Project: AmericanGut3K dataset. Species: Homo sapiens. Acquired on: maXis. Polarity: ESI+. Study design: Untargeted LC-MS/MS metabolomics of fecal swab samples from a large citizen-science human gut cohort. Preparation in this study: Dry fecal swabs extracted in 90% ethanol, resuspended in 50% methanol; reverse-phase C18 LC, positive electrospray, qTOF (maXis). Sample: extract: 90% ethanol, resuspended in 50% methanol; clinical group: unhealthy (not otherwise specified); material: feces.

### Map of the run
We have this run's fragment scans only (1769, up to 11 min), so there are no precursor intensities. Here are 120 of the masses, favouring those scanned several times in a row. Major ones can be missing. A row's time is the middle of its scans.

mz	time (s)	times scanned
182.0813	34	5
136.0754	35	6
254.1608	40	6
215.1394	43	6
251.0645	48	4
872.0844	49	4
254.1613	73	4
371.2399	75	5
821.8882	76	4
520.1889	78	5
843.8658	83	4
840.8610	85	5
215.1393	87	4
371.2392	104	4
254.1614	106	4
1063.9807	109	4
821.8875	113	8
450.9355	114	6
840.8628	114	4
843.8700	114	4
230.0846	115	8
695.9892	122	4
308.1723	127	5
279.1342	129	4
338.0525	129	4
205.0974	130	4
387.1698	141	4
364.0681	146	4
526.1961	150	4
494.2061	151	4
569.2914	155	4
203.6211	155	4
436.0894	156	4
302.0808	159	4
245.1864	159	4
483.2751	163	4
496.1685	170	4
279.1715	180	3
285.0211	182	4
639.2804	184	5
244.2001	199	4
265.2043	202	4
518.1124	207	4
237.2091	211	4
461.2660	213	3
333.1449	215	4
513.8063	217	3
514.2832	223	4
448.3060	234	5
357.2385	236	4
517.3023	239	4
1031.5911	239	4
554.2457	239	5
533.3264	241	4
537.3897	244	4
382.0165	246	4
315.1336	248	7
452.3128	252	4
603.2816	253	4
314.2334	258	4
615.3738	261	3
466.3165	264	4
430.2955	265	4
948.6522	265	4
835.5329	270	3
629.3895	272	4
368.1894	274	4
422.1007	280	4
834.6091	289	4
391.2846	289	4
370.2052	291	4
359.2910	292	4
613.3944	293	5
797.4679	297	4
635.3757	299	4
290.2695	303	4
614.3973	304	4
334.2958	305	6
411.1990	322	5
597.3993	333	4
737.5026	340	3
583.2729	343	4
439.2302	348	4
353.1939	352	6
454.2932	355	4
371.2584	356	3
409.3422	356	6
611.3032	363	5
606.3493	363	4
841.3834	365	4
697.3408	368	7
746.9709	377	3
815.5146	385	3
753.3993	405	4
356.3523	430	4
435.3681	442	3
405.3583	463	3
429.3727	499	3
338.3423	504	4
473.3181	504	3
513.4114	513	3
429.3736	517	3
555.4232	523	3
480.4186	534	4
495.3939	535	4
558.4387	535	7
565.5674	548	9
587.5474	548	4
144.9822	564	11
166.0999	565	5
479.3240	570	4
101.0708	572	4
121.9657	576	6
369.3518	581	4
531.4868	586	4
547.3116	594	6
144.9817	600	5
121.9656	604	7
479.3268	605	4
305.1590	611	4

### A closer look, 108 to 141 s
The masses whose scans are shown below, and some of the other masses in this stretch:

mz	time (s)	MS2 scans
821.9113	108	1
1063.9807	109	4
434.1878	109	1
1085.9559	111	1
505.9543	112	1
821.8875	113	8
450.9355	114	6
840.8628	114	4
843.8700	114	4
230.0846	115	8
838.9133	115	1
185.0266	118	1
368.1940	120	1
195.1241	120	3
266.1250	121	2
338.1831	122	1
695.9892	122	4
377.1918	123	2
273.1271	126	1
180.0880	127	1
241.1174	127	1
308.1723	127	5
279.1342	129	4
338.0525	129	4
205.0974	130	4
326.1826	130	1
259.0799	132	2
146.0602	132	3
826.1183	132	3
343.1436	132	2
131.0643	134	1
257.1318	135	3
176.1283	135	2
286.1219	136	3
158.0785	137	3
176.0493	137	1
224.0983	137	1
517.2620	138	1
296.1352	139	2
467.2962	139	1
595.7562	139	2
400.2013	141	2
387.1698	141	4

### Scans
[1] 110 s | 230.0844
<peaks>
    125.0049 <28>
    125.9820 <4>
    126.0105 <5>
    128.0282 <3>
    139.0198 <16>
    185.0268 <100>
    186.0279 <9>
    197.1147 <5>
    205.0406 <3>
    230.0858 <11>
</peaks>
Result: Losses from the precursor: C2H7N to 185.0268, C3H9NO2 to 139.0198. Ion formula probably C10H16NO3S+. Another ion of the same compound would help confirm this.

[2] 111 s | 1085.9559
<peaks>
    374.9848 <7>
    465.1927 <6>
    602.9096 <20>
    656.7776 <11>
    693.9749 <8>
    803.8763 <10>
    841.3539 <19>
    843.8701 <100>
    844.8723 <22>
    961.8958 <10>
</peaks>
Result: Ion formula probably C64H130N2O8P+.

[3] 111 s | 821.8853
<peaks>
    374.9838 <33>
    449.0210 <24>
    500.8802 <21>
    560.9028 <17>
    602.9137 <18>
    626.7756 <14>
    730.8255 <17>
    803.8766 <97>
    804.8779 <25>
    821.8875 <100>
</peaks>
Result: Level 3: C19H26I3N3O9 | [M+H]+ | Iohexol or isomer | CC(=O)N(CC(O)CO)c1c(I)c(C(=O)NCC(O)CO)c(I)c(C(=O)NCC(O)CO)c1I. Belongs to Benzene and substituted derivatives.

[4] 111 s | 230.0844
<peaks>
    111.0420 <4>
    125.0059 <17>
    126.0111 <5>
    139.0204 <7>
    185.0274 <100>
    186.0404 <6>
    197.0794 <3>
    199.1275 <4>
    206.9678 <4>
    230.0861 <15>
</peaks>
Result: Losses from the precursor: C2H7N to 185.0274. Ion formula probably C10H16NO3S+. Another ion of the same compound would help confirm this.

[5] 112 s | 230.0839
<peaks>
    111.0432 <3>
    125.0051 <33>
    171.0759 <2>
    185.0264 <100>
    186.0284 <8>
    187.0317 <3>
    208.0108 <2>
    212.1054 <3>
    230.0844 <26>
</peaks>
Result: Losses from the precursor: C2H7N to 185.0264. Candidate ion formulas, none certain: C10H16NO3S+ 0.21.

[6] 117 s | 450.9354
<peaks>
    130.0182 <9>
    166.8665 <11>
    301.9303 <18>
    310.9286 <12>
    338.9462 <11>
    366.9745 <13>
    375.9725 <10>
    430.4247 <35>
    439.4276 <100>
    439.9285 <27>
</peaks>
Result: Reads as inorganic or metal-containing ion.

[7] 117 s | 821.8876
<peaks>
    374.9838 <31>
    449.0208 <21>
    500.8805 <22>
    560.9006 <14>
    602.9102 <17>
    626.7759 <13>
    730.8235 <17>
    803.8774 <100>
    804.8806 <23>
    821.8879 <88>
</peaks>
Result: Formula C19H26I3N3O9, ion [M+H]+. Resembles Iohexol (N(CC(O)CO)C(=O)c1c(I)c(C(=O)NCC(O)CO)c(I)c(N(CC(O)CO)C(C)=O)c1I) but not peak for peak; possibly an isomer.

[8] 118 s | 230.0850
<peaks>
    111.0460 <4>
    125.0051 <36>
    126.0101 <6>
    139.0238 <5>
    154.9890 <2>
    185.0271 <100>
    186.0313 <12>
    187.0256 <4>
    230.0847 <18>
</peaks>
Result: Losses from the precursor: C2H7N to 185.0271. Ion formula probably C10H16NO3S+.

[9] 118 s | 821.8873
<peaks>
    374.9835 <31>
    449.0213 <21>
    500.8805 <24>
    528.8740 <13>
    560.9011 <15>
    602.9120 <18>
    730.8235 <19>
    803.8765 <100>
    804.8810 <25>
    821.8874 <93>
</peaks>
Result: [M+H]+ of C19H26I3N3O9. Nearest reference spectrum Iohexol, CC(=O)N(CC(O)CO)c1c(I)c(C(=O)NCC(O)CO)c(I)c(C(=O)NCC(O)CO)c1I; the fit is partial, so an isomer is as likely. Belongs to Benzenoids > Benzene and substituted derivatives.

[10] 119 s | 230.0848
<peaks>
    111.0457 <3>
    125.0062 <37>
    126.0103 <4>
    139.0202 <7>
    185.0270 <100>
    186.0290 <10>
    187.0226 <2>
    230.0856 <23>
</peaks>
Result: Losses from the precursor: C2H7N to 185.0270. Ion formula probably C10H16NO3S+.

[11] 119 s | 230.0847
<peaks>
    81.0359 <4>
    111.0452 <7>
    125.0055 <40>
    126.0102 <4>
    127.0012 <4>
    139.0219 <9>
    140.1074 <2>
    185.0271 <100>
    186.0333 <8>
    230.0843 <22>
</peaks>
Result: Losses from the precursor: C2H7N to 185.0271. Ion formula probably C10H16NO3S+.

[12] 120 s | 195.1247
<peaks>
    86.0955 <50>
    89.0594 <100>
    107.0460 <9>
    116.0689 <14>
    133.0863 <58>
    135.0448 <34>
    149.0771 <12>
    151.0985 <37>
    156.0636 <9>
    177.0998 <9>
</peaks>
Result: Fragments with one fitting formula: 133.0863 C6H13O3+. Possible markers: 133.0863 (polyethylene glycol unit).

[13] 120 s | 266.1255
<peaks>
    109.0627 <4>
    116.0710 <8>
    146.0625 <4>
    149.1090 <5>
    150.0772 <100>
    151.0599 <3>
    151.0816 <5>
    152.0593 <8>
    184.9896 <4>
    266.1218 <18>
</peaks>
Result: Fragments with one fitting formula: 150.0772 C6H8N5+, 116.0710 C5H10NO2+.

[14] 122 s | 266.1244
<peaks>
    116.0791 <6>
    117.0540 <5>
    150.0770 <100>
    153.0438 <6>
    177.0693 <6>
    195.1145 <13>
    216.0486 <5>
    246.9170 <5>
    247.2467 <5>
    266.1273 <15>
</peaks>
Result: Fragments with one fitting formula: 150.0770 C6H8N5+, 117.0540 C5H9O3+.

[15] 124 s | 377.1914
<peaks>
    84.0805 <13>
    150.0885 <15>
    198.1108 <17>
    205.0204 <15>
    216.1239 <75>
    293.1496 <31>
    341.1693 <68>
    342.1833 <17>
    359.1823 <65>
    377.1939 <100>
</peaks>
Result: Losses from the precursor: 2 H2O to 341.1693. Likely formula C16H28N2O8 ([M+H]+, ion C16H29N2O8+). Class: Carboxylic acids and derivatives. This scan alone may not settle the call.

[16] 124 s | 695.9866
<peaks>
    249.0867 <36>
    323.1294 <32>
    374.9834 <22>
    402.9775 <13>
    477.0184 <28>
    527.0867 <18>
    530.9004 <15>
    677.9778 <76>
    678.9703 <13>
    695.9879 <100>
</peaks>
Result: Not annotated.

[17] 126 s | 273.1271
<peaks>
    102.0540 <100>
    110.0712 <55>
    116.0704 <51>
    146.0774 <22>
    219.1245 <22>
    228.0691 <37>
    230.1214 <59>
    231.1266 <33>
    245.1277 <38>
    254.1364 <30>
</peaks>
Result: Losses from the precursor: HNCO to 230.1214, C2H7N to 228.0691. Fragments with one fitting formula: 116.0704 C5H10NO2+.

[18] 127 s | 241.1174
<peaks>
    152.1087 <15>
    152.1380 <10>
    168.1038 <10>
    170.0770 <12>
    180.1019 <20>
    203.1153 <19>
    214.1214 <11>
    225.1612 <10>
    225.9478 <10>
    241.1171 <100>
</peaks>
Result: Ion formula probably C11H17N2O4+. This scan alone may not settle the call.

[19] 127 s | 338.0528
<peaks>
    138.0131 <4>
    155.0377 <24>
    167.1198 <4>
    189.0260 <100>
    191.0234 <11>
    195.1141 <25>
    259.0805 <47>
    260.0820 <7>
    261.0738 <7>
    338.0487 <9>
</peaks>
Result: [M+H]+ of C8H15N7O2S3: famotidine, NC(N)=Nc1nc(CSCCC(N)=NS(N)(=O)=O)cs1.
Ranked candidates for C8H15N7O2S3 [M+H]+:
90% famotidine, NC(N)=Nc1nc(CSCCC(N)=NS(N)(=O)=O)cs1
10% other

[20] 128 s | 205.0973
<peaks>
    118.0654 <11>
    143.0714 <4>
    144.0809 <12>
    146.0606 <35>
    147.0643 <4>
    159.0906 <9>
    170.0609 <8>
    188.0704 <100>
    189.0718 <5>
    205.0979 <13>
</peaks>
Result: Tryptophan, C11H12N2O2, [M+H]+, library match (level 2). SMILES NC(Cc1c[nH]c2ccccc12)C(=O)O Ambiguous: O=C(O)CNCc1c[nH]c2ccccc12 fits too.

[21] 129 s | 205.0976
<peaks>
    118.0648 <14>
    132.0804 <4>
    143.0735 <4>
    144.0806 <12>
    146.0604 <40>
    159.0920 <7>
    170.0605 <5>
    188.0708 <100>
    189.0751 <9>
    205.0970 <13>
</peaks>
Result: Tryptophan, C11H12N2O2, [M+H]+, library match (level 2). SMILES NC(Cc1c[nH]c2ccccc12)C(=O)O The isomer O=C(O)CNCc1c[nH]c2ccccc12 fits about as well. (Organoheterocyclic compounds / Indoles and derivatives)

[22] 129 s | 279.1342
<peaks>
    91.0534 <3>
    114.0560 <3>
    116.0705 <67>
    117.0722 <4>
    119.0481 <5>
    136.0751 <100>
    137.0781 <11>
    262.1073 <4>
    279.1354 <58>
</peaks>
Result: C14H18N2O4, seen as [M+H]+. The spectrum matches tyrosyl-proline, C1CCN(C(=O)C(N)Cc2ccc(O)cc2)C1C(=O)O (MSI level 2). Isomers are not excluded.

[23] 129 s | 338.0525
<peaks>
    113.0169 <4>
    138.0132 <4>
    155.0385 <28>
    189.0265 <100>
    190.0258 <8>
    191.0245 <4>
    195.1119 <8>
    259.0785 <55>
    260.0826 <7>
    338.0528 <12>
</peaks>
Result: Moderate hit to famotidine, C(CC(=N)NS(N)(=O)=O)SCc1csc(N=C(N)N)n1; C8H15N7O2S3 as [M+H]+. The formula is firmer than the structure.

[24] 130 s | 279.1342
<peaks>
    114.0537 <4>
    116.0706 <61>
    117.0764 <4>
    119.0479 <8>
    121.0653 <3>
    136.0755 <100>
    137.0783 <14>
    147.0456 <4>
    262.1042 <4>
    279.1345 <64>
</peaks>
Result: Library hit: tyrosyl-proline; C14H18N2O4; [M+H]+; c1(O)ccc(CC(N)C(=O)N2CCCC2C(=O)O)cc1. Compound class: Organic acids and derivatives > Carboxylic acids and derivatives.

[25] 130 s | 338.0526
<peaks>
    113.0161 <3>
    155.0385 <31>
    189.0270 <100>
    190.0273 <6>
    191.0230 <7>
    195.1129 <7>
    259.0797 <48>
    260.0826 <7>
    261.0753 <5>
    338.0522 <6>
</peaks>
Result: famotidine, C8H15N7O2S3, [M+H]+, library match (level 2). SMILES N=C(CCSCc1csc(N=C(N)N)n1)NS(N)(=O)=O Regioisomers cannot be ruled out by MS2. Belongs to Organoheterocyclic compounds > Azoles.

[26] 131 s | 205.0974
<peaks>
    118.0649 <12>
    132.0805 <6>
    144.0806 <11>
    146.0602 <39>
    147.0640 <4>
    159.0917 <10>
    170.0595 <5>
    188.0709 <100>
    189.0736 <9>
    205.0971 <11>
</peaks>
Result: C11H12N2O2, seen as [M+H]+. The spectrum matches Tryptophan, NC(Cc1c[nH]c2ccccc12)C(=O)O (MSI level 2). The isomer O=C(O)CNCc1c[nH]c2ccccc12 fits about as well. Belongs to Organoheterocyclic compounds > Indoles and derivatives.

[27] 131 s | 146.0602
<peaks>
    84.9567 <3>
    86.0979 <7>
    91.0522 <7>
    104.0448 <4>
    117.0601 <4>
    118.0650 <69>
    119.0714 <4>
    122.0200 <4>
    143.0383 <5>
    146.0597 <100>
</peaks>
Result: Losses from the precursor: CO to 118.0650. Ion formula C9H8NO+; adduct and structure open. This scan alone may not settle the call.

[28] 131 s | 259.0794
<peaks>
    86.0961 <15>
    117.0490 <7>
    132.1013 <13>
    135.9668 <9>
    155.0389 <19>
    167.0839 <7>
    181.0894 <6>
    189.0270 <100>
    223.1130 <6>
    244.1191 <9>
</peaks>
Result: Likely formula C8H14N6S2 ([M+H]+, ion C8H15N6S2+).
Ranked candidates for C8H14N6S2 [M+H]+:
38% N=C(N)CCSCc1csc(N=C(N)N)n1
4% N=C(N)CCSC(N=C(N)N)c1cscn1
58% other

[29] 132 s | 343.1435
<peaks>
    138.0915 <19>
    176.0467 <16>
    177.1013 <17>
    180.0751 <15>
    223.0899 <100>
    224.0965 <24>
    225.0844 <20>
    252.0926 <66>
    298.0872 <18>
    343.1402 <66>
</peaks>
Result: Fragments with one fitting formula: 138.0915 C8H12NO+.

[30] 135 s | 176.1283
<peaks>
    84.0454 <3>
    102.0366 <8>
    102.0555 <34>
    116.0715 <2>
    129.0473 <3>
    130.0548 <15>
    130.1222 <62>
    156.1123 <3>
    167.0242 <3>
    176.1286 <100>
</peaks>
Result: Losses from the precursor: CH2O2 to 130.1222. Ion formula probably C8H18NO3+. Another ion of the same compound would help confirm this.

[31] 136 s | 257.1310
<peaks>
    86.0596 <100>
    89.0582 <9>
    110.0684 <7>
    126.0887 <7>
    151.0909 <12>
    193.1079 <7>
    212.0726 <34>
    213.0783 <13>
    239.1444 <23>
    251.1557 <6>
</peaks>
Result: Losses from the precursor: C2H7N to 212.0726. Fragments with one fitting formula: 86.0596 C4H8NO+.

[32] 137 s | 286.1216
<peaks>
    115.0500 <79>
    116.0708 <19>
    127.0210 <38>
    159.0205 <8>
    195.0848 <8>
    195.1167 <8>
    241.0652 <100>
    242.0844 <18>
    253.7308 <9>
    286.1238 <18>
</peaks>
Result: Fragments with one fitting formula: 116.0708 C5H10NO2+, 115.0500 C4H7N2O2+.

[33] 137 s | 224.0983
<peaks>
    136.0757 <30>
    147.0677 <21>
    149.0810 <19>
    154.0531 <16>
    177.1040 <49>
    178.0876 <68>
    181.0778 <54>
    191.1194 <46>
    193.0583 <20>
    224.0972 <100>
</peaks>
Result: No confident match or formula.

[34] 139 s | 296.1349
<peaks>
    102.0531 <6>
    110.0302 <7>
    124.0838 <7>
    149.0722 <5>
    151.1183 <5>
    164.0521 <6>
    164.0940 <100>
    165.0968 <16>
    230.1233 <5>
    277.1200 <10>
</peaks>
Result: Tentatively n6-ethyladenosine, CCNc1ncnc2c1ncn2C1OC(CO)C(O)C1O or a related isomer (C12H17N5O4, [M+H]+). This scan alone may not settle the call.
Ranked candidates for C12H17N5O4 [M+H]+:
29% n6-ethyladenosine, CCNc1ncnc2c1ncn2C1OC(CO)C(O)C1O
6% N6,N6-Dimethyladenosine, CN(C)c1ncnc2c1ncn2C1OC(CO)C(O)C1O
65% other

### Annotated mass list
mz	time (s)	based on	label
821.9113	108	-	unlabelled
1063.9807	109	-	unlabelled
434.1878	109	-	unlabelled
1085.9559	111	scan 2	tentatively C64H130N2O8P+
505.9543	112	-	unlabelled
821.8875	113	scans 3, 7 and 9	tentatively Iohexol or an isomer, C19H26I3N3O9 [M+H]+
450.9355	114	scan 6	probably an inorganic or metal-containing ion
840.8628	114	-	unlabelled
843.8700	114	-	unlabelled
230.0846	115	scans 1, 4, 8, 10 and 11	tentatively C10H16NO3S+
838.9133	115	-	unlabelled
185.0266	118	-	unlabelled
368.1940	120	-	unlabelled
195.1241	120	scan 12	unlabelled
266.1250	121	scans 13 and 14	unlabelled
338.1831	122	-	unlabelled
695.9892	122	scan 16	unlabelled
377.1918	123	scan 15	probably C16H28N2O8 [M+H]+
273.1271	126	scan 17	unlabelled
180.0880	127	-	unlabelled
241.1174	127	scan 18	tentatively C11H17N2O4+
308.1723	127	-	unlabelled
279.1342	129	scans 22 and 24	putatively tyrosyl-proline, C14H18N2O4 [M+H]+
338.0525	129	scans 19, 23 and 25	famotidine, C8H15N7O2S3 [M+H]+
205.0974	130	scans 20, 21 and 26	putatively Tryptophan or an isomer, C11H12N2O2 [M+H]+
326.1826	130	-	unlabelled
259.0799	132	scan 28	probably C8H14N6S2 [M+H]+
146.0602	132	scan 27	probably C9H8NO+
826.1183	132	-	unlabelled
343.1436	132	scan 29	unlabelled
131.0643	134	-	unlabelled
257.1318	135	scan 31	unlabelled
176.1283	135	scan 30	tentatively C8H18NO3+
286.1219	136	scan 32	unlabelled
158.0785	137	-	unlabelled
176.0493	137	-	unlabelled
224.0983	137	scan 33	unlabelled
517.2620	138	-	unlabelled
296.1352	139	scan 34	tentatively n6-ethyladenosine or an isomer, C12H17N5O4 [M+H]+
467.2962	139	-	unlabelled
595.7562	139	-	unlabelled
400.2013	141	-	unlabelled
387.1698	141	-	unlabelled